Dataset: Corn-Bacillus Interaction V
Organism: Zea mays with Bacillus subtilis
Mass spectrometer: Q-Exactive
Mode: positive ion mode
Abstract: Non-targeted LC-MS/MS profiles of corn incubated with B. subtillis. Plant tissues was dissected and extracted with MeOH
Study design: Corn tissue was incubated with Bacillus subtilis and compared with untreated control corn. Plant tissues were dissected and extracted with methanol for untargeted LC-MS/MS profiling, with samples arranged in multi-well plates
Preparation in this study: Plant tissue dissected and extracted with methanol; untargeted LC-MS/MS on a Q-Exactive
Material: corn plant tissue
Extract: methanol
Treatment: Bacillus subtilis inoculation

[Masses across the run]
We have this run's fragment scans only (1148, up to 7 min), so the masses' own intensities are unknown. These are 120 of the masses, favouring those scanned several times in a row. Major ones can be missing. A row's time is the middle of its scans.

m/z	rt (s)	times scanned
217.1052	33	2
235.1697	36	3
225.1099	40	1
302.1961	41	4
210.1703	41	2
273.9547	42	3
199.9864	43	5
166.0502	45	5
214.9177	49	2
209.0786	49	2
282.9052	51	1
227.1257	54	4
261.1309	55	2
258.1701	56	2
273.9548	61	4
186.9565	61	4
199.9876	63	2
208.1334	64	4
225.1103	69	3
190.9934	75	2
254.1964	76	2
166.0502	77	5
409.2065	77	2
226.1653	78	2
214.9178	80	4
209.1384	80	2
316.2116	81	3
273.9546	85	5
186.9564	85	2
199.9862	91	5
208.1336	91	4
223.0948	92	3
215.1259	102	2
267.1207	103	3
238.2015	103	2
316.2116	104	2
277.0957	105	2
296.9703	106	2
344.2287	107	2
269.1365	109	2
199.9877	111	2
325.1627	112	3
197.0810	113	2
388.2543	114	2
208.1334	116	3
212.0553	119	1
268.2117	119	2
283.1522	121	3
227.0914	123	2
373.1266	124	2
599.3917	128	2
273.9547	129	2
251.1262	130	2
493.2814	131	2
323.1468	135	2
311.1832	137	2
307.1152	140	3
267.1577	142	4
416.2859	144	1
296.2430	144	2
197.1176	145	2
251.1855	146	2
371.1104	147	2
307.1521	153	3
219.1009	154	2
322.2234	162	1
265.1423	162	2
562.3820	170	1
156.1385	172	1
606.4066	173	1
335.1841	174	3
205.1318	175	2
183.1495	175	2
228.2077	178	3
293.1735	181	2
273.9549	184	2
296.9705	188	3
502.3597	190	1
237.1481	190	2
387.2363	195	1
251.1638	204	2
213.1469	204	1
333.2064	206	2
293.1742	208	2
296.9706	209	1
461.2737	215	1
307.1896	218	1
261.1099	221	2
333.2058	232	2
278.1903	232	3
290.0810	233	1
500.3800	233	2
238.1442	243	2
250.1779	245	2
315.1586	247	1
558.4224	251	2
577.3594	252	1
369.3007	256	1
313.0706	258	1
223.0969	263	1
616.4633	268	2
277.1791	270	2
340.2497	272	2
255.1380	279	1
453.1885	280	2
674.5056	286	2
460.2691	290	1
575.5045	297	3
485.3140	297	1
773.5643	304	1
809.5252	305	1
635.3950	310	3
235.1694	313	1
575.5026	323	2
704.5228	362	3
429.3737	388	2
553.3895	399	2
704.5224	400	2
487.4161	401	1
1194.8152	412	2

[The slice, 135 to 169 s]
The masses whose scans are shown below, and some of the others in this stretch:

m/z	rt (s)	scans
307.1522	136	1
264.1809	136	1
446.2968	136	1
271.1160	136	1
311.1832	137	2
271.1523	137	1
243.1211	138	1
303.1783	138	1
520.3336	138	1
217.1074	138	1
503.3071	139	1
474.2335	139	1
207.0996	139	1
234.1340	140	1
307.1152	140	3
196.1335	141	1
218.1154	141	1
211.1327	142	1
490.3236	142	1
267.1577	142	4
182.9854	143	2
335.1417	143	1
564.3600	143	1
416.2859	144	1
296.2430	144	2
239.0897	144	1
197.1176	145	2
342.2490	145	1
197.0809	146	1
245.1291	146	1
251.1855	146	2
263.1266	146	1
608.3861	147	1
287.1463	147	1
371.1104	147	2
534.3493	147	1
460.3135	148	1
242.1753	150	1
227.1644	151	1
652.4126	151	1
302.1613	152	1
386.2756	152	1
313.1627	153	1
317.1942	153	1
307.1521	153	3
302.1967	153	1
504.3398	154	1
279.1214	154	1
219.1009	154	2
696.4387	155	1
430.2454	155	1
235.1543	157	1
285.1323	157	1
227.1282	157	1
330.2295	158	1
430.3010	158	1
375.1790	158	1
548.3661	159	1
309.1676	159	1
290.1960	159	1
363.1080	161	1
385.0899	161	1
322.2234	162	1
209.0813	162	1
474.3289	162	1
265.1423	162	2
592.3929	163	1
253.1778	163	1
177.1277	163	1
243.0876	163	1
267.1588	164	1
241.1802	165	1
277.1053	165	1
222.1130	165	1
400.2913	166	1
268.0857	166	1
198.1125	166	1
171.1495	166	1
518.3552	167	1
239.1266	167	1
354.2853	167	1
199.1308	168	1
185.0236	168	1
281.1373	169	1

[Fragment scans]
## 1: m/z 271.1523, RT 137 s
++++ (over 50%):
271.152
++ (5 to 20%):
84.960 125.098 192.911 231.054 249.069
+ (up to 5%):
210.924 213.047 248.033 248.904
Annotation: Reads as inorganic or metal-containing ion. This scan alone may not settle the call.

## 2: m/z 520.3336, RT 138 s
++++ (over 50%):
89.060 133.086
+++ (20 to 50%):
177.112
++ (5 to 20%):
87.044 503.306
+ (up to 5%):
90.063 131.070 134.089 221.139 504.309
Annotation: Neutral formula C22H46O12 ([M+NH4]+); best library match undecaethylene glycol, SMILES OCCOCCOCCOCCOCCOCCOCCOCCOCCOCCOCCO. Class: Organic oxygen compounds / Organooxygen compounds.
Assigned peaks: 503.306 C22H47O12+ | 221.139 C10H21O5+ | 177.112 C8H17O4+ | 133.086 C6H13O3+ | 131.070 C6H11O3+ | 89.060 C4H9O2+ | 87.044 C4H7O2+

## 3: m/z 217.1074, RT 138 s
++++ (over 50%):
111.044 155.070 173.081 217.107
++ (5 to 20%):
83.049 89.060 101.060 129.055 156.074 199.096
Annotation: The ion is C10H17O5+.
Assigned peaks: 217.107 C10H17O5+ (precursor) | 199.096 C10H15O4+ | 173.081 C8H13O4+ | 155.070 C8H11O3+ | 129.055 C6H9O3+ | 111.044 C6H7O2+ | 101.060 C5H9O2+ | 89.060 C4H9O2+ | 83.049 C5H7O+

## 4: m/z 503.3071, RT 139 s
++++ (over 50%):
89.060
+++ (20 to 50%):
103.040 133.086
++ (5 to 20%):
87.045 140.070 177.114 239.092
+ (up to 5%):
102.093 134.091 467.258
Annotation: Appears at about the same time as scan 2, and the two masses fit one molecule, C22H46O12, as [M+NH4]+ there and [M+H]+ here. Best structure, with high confidence: undecaethylene glycol, OCCOCCOCCOCCOCCOCCOCCOCCOCCOCCOCCO (C22H46O12, [M+H]+). Class: Organooxygen compounds.
Candidates for C22H46O12 [M+H]+, with the chance of each: undecaethylene glycol, OCCOCCOCCOCCOCCOCCOCCOCCOCCOCCOCCO 0.97 | something else 0.03
Assigned peaks: 239.092 C12H15O5+ | 133.086 C6H13O3+ | 89.060 C4H9O2+ | 87.045 C4H7O2+

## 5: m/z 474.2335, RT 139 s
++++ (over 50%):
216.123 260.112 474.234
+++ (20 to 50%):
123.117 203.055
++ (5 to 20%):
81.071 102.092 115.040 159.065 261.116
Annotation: Tentative composition C22H36NO10+.
Assigned peaks: 474.234 C22H36NO10+ (precursor) | 260.112 C11H18NO6+ | 216.123 C10H18NO4+ | 203.055 C8H11O6+ | 159.065 C7H11O4+ | 123.117 C9H15+ | 102.092 C5H12NO+ | 81.071 C6H9+

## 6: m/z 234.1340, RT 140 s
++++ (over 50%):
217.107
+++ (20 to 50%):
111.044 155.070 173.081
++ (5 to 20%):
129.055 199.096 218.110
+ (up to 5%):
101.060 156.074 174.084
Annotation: The ion is C10H20NO5+.
Assigned peaks: 217.107 C10H17O5+ | 199.096 C10H15O4+ | 173.081 C8H13O4+ | 155.070 C8H11O3+ | 129.055 C6H9O3+ | 111.044 C6H7O2+

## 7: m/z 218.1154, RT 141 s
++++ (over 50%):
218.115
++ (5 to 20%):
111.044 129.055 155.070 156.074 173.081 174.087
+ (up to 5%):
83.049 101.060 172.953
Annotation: Ion C11H17NNaO2+, likely [M+Na]+ of C11H17NO2; structure open.
Assigned peaks: 218.115 C11H17NNaO2+ (precursor) | 173.081 C9H12NNaO+• | 129.055 C7H8NNa+• | 111.044 C6H7O2+ | 101.060 C5H9O2+ | 83.049 C5H7O+

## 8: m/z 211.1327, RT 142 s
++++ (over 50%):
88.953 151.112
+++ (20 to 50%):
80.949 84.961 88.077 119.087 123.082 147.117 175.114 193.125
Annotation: The ion is C12H19O3+.

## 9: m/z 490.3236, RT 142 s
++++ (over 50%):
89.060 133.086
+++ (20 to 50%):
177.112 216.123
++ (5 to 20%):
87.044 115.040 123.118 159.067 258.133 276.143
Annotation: Tentative composition C21H48NO11+.
Assigned peaks: 258.133 C12H20NO5+ | 216.123 C10H18NO4+ | 177.112 C8H17O4+ | 133.086 C6H13O3+ | 115.040 C5H7O3+ | 89.060 C4H9O2+ | 87.044 C4H7O2+

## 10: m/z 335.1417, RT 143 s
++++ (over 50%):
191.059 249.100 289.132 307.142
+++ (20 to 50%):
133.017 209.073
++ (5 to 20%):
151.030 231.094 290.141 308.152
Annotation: Reads as calcium adduct ion (CaC17H24N2ONa+).

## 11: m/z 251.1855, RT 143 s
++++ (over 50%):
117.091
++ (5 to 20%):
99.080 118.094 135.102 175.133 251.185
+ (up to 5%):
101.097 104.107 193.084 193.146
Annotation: Tentative composition C12H27O5+. This scan alone may not settle the call.
Candidates for C12H26O5 [M+H]+, with the chance of each: Tetrapropylene glycol, CC(O)COC(C)COC(C)COC(C)CO 0.11 | 2,2'-(Oxydimethanediyl)bis(2-ethylpropane-1,3-diol), CCC(CO)(CO)COCC(CC)(CO)CO 0.04 | 3,6,9,12,15-Pentaoxaheptadecane, CCOCCOCCOCCOCCOCC 0.04 | something else 0.81
Assigned peaks: 251.185 C12H27O5+ (precursor) | 175.133 C9H19O3+ | 135.102 C6H15O3+ | 117.091 C6H13O2+ | 99.080 C6H11O+

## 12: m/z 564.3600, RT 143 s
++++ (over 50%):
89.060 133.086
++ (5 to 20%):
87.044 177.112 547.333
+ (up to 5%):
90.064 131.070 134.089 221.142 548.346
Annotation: [M+NH4]+ of dodecaethylene glycol (C24H50O13); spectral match. OCCOCCOCCOCCOCCOCCOCCOCCOCCOCCOCCOCCO. Belongs to Organic oxygen compounds / Organooxygen compounds.
Assigned peaks: 547.333 C24H51O13+ | 177.112 C8H17O4+ | 133.086 C6H13O3+ | 131.070 C6H11O3+ | 89.060 C4H9O2+ | 87.044 C4H7O2+

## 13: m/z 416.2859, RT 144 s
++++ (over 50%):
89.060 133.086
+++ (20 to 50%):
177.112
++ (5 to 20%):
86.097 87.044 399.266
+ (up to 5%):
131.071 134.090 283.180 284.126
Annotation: Ion C18H42NO9+, likely [M+NH4]+ of C18H38O9; structure open. Class: Organooxygen compounds.
Candidates for C18H38O9 [M+NH4]+, with the chance of each: 3,6,9,12,15,18,21,24-octaoxahexacosan-1-ol, CCOCCOCCOCCOCCOCCOCCOCCOCCO 0.41 | something else 0.59
Assigned peaks: 177.112 C8H17O4+ | 133.086 C6H13O3+ | 89.060 C4H9O2+ | 87.044 C4H7O2+

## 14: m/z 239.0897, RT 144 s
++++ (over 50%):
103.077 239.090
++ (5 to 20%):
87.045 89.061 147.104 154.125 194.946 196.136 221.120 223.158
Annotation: The ion is C10H16NaO5+. Another ion of the same compound would help confirm this.

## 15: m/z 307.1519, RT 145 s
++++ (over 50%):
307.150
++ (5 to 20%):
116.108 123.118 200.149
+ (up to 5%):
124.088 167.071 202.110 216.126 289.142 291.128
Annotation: Tentative composition C15H24NaO5+. This scan alone may not settle the call.

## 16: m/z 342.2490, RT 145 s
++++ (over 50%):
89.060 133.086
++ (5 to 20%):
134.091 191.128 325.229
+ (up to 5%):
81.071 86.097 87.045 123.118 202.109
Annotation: Ion C15H36NO7+, likely [M+NH4]+ of C15H32O7; structure open. Class: Organooxygen compounds.
Candidates for C15H32O7 [M+NH4]+, with the chance of each: CC(O)COC(C)COC(C)COCCOCCOCCO (in silico) 0.10 | CC(CO)OCC(C)OCC(C)OCCOCCOCCO (in silico) 0.07 | something else 0.83
Assigned peaks: 133.086 C6H13O3+ | 89.060 C4H9O2+

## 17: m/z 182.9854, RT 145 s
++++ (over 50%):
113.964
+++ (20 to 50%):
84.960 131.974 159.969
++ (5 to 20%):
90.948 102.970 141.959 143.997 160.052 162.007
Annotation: Reads as inorganic or metal-containing ion.

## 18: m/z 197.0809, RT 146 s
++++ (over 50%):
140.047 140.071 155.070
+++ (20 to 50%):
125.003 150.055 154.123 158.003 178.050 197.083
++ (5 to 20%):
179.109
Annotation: Ion C10H13O4+, likely [M+H]+ of C10H12O4; structure open.

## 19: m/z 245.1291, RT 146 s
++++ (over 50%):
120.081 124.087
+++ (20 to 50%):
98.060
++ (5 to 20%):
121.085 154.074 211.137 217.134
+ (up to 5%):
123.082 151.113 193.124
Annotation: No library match. No formula scored well. Losses from the precursor: CO to 217.134. Fragments with one fitting formula: 124.087 C6H10N3+, 120.081 C8H10N+, 98.060 C5H8NO+. Commonly read as 120.081 (phenylalanine immonium), though other structures fit.

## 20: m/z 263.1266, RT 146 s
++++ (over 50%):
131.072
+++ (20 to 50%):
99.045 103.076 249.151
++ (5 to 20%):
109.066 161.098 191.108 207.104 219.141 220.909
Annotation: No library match. No formula scored well.

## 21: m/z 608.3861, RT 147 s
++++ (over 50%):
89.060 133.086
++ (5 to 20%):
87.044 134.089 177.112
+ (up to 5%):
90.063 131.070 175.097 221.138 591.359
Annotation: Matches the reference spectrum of HO-PEG13-OH. Formula C26H54O14, ion [M+NH4]+, structure OCCOCCOCCOCCOCCOCCOCCOCCOCCOCCOCCOCCOCCO.
Assigned peaks: 221.138 C10H21O5+ | 177.112 C8H17O4+ | 133.086 C6H13O3+ | 89.060 C4H9O2+ | 87.044 C4H7O2+

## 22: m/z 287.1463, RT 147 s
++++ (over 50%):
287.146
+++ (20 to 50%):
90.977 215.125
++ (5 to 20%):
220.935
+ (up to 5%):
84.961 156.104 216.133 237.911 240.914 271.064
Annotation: Tentative composition C12H24NaO6+.

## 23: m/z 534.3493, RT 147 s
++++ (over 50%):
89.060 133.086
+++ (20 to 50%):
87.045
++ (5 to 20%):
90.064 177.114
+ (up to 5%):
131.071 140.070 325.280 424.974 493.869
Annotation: Ion C23H52NO12+, likely [M+NH4]+ of C23H48O12; structure open. Class: Organooxygen compounds.
Assigned peaks: 177.114 C11H15NO+• | 133.086 C6H13O3+ | 131.071 C6H11O3+ | 89.060 C4H9O2+ | 87.045 C4H7O2+

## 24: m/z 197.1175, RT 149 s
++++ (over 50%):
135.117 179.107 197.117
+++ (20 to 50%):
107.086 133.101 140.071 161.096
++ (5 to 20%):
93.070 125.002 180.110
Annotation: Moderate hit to Loliolide, CC1(C)CC(O)CC2(C)OC(=O)C=C12; C11H16O3 as [M+H]+. The formula is firmer than the structure. Belongs to Organoheterocyclic compounds / Benzofurans.
Assigned peaks: 197.117 C11H17O3+ (precursor) | 179.107 C11H15O2+ | 161.096 C11H13O+ | 135.117 C10H15+ | 133.101 C10H13+ | 107.086 C8H11+ | 93.070 C7H9+

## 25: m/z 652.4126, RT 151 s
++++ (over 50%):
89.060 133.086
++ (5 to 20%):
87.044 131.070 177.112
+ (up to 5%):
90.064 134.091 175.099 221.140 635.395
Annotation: Formula C28H58O15, ion [M+NH4]+. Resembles HO-PEG14-OH (OCCOCCOCCOCCOCCOCCOCCOCCOCCOCCOCCOCCOCCOCCO) but not peak for peak; possibly an isomer.
Assigned peaks: 177.112 C8H17O4+ | 133.086 C6H13O3+ | 131.070 C6H11O3+ | 89.060 C4H9O2+ | 87.044 C4H7O2+

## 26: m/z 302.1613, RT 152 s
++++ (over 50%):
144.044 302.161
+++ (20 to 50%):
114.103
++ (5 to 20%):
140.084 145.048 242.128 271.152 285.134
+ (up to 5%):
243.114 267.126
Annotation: Ion C15H20N5O2+, likely [M+H]+ of C15H19N5O2; structure open. Class: Indoles and derivatives.
Candidates for C15H19N5O2 [M+H]+, with the chance of each: N=C(N)NCCCCNC(=O)C(=O)c1c[nH]c2ccccc12 (in silico) 0.19 | something else 0.81
Assigned peaks: 302.161 C15H20N5O2+ (precursor) | 285.134 C15H17N4O2+ | 242.128 C14H16N3O+ | 144.044 C9H6NO+ | 114.103 C5H12N3+

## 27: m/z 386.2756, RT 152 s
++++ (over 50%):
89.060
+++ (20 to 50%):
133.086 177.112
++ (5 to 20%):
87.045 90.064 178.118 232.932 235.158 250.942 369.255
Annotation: Ion C17H40NO8+, likely [M+NH4]+ of C17H36O8; structure open. Class: Organooxygen compounds.
Candidates for C17H36O8 [M+NH4]+, with the chance of each: CC(O)COC(C)COC(C)COCCOCCOCCOCCO (in silico) 0.07 | CC(CO)OCC(C)OCC(C)OCCOCCOCCOCCO (in silico) 0.06 | something else 0.87
Assigned peaks: 177.112 C8H17O4+ | 133.086 C6H13O3+ | 89.060 C4H9O2+ | 87.045 C4H7O2+

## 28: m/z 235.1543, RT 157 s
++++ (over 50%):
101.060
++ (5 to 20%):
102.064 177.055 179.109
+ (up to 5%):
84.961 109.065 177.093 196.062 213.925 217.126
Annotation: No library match. Tentative formulas, best first: C11H23O5+, score 0.15. Fragments with one fitting formula: 101.060 C5H9O2+.

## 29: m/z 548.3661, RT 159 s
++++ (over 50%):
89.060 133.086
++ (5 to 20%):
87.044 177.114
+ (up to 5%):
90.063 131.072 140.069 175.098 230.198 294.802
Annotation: Ion C24H54NO12+, likely [M+NH4]+ of C24H50O12; structure open. Class: Organooxygen compounds.
Candidates for C24H50O12 [M+NH4]+, with the chance of each: CCOCCOCCOCCOCCOCCOCCOCCOCCOCCOCCOCCO (in silico) 0.13 | something else 0.87
Assigned peaks: 177.114 C11H15NO+• | 133.086 C6H13O3+ | 89.060 C4H9O2+ | 87.044 C4H7O2+

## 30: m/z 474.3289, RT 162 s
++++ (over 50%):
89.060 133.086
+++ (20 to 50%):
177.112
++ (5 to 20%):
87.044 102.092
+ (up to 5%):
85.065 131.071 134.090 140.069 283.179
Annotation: Ion C21H48NO10+, likely [M+NH4]+ of C21H44O10; structure open. Class: Organooxygen compounds.
Candidates for C21H44O10 [M+NH4]+, with the chance of each: CCCOCCOCCOCCOCCOCCOCCOCCOCCOCCO 0.10 | CC(O)COC(C)COC(C)COCCOCCOCCOCCOCCOCCO (in silico) 0.08 | CC(CO)OCC(C)OCC(C)OCCOCCOCCOCCOCCOCCO (in silico) 0.07 | CC(C)OCCOCCOCCOCCOCCOCCOCCOCCOCCO 0.03 | something else 0.72
Assigned peaks: 177.112 C8H17O4+ | 133.086 C6H13O3+ | 89.060 C4H9O2+ | 87.044 C4H7O2+

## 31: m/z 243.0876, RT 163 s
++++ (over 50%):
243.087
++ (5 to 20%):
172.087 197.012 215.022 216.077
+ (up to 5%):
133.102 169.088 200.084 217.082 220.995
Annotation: Tentative composition C12H11N4O2+. This scan alone may not settle the call.

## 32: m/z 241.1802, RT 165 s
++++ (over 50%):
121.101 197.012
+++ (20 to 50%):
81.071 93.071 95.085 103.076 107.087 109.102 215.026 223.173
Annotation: Ion C14H25O3+, likely [M+H]+ of C14H24O3; structure open.

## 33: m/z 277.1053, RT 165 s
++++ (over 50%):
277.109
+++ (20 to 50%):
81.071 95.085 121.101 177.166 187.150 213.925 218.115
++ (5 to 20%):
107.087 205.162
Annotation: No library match. No formula scored well. Fragments with one fitting formula: 121.101 C9H13+, 95.085 C7H11+.

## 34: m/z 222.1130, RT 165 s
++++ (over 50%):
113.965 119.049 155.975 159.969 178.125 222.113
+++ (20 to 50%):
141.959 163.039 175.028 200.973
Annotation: The ion is C12H16NO3+. This scan alone may not settle the call. Some main peaks are unassigned, so the spectrum may be mixed.

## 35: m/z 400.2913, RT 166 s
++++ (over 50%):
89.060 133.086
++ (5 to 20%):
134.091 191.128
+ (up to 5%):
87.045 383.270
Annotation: Ion C18H42NO8+, likely [M+NH4]+ of C18H38O8; structure open. Class: Organooxygen compounds.
Candidates for C18H38O8 [M+NH4]+, with the chance of each: CC(O)COC(C)COC(C)COC(C)COCCOCCOCCO (in silico) 0.07 | CC(CO)OCC(C)OCC(C)OCC(C)OCCOCCOCCO (in silico) 0.06 | something else 0.87
Assigned peaks: 191.128 C9H19O4+ | 133.086 C6H13O3+ | 89.060 C4H9O2+

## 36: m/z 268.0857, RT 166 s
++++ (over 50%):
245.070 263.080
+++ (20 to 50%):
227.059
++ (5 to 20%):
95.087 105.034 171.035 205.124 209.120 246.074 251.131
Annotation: Reads as metal adduct ion.

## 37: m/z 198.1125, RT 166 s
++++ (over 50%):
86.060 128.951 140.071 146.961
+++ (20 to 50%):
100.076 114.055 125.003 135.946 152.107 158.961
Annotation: Tentative composition C10H16NO3+. The call may need more than this one scan. Some main peaks are unassigned, so the spectrum may be mixed.

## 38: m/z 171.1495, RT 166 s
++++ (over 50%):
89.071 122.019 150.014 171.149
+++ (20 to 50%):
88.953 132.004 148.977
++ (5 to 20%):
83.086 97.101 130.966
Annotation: Tentative composition C9H19N2O+. The call may need more than this one scan. Some main peaks are unassigned, so the spectrum may be mixed.

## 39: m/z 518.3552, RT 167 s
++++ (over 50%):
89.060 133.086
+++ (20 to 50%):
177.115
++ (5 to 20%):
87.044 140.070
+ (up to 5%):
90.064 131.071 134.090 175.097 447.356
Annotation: The ion is C23H52NO11+. Class: Organooxygen compounds.
Assigned peaks: 177.115 C11H15NO+• | 133.086 C6H13O3+ | 131.071 C6H11O3+ | 89.060 C4H9O2+ | 87.044 C4H7O2+

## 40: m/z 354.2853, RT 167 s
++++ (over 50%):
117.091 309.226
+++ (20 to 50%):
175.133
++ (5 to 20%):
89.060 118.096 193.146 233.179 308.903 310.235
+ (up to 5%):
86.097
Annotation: Ion C17H40NO6+, likely [M+NH4]+ of C17H36O6; structure open. Class: Organooxygen compounds.
Candidates for C17H36O6 [M+NH4]+, with the chance of each: CCOCC(C)OCC(C)OCC(C)OCC(C)OCC(C)O 0.43 | CCOC(C)COC(C)COC(C)COC(C)COC(C)CO 0.11 | CCOCCCOCCCOCCCOCCCOCCCO (in silico) 0.03 | something else 0.43
Assigned peaks: 309.226 C15H33O6+ | 175.133 C9H19O3+ | 117.091 C6H13O2+ | 89.060 C4H9O2+

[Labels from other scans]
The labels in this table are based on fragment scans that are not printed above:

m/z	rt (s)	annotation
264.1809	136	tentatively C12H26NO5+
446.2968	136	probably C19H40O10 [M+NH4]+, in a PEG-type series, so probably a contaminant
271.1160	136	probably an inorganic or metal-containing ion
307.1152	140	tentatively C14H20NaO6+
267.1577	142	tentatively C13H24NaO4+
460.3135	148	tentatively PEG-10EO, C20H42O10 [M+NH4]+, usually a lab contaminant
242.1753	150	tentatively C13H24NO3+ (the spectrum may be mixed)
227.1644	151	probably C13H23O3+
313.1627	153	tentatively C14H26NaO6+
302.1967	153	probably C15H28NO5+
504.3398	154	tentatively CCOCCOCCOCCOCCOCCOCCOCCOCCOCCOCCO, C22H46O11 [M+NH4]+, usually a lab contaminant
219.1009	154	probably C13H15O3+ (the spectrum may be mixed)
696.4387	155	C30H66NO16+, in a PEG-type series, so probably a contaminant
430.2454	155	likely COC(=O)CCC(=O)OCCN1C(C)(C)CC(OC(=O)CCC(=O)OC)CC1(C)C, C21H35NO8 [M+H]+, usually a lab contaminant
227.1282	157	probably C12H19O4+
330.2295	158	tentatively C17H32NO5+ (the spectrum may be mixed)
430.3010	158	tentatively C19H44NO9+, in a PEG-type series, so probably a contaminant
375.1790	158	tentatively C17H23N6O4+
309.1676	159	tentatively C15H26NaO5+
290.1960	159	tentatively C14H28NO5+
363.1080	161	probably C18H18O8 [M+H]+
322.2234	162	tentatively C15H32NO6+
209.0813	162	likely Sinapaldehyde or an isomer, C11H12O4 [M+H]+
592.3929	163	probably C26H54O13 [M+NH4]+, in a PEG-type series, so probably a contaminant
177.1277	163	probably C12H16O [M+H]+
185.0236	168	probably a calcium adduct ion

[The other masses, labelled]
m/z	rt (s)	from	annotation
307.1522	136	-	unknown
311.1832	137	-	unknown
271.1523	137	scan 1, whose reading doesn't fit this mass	unknown
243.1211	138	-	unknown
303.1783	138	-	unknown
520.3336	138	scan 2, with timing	probably [M+NH4]+ of the molecule that gives 503.3071 (undecaethylene glycol), usually a lab contaminant
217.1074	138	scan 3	C10H17O5+
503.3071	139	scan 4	undecaethylene glycol, C22H46O12 [M+H]+, usually a lab contaminant
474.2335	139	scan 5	tentatively C22H36NO10+
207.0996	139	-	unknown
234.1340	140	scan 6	C10H20NO5+
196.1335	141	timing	probably [M+H]+ of the molecule that gives 218.1154 (C11H17NO2)
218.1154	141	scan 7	probably C11H17NO2 [M+Na]+
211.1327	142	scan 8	probably C12H19O3+
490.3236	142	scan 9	tentatively C21H48NO11+, in a PEG-type series, so probably a contaminant
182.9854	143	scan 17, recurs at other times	probably an inorganic or metal-containing ion (perhaps background, or a peak's tail)
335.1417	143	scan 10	probably a calcium adduct ion
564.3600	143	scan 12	putatively dodecaethylene glycol, C24H50O13 [M+NH4]+, usually a lab contaminant
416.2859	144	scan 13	probably C18H38O9 [M+NH4]+, in a PEG-type series, so probably a contaminant
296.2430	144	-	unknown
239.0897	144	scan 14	probably C10H16NaO5+
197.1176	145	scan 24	tentatively Loliolide or an isomer, C11H16O3 [M+H]+
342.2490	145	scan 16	probably C15H32O7 [M+NH4]+, in a PEG-type series, so probably a contaminant
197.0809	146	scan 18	probably C10H12O4 [M+H]+
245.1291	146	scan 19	unknown
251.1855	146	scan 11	tentatively C12H27O5+
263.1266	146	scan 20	unknown
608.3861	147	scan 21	putatively HO-PEG13-OH, C26H54O14 [M+NH4]+, usually a lab contaminant
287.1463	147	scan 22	tentatively C12H24NaO6+
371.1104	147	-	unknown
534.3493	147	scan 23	probably C23H48O12 [M+NH4]+, in a PEG-type series, so probably a contaminant
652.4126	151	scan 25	tentatively HO-PEG14-OH or an isomer, C28H58O15 [M+NH4]+, usually a lab contaminant
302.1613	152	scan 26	probably C15H19N5O2 [M+H]+
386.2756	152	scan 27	probably C17H36O8 [M+NH4]+, in a PEG-type series, so probably a contaminant
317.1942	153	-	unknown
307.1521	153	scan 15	tentatively C15H24NaO5+
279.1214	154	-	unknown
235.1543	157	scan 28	unknown
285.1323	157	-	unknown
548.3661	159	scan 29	probably C24H50O12 [M+NH4]+, in a PEG-type series, so probably a contaminant
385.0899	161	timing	probably [M+Na]+ of the molecule that gives 363.1080 (C18H18O8)
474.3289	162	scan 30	probably C21H44O10 [M+NH4]+, in a PEG-type series, so probably a contaminant
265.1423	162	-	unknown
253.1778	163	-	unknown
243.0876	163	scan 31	tentatively C12H11N4O2+
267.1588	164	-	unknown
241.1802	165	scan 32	probably C14H24O3 [M+H]+
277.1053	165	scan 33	unknown
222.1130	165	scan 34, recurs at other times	probably C12H16NO3+ (the spectrum may be mixed) (perhaps background, or a peak's tail)
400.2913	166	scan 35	probably C18H38O8 [M+NH4]+, in a PEG-type series, so probably a contaminant
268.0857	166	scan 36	probably a metal adduct ion
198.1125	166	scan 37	tentatively C10H16NO3+ (the spectrum may be mixed)
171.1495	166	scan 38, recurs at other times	tentatively C9H19N2O+ (the spectrum may be mixed) (perhaps background, or a peak's tail)
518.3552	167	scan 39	C23H52NO11+, in a PEG-type series, so probably a contaminant
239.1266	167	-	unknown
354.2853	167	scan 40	probably C17H36O6 [M+NH4]+
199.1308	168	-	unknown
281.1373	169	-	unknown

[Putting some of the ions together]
- At 139 s, 2 masses probably come from one molecule, undecaethylene glycol (C22H46O12), usually a lab contaminant: 503.3071 [M+H]+ and 520.3336 [M+NH4]+.
- At 141 s, 2 masses probably come from one molecule, C11H17NO2: 218.1154 [M+Na]+ and 196.1335 [M+H]+.
- At 161 s, 2 masses probably come from one molecule, C18H18O8: 363.1080 [M+H]+ and 385.0899 [M+Na]+.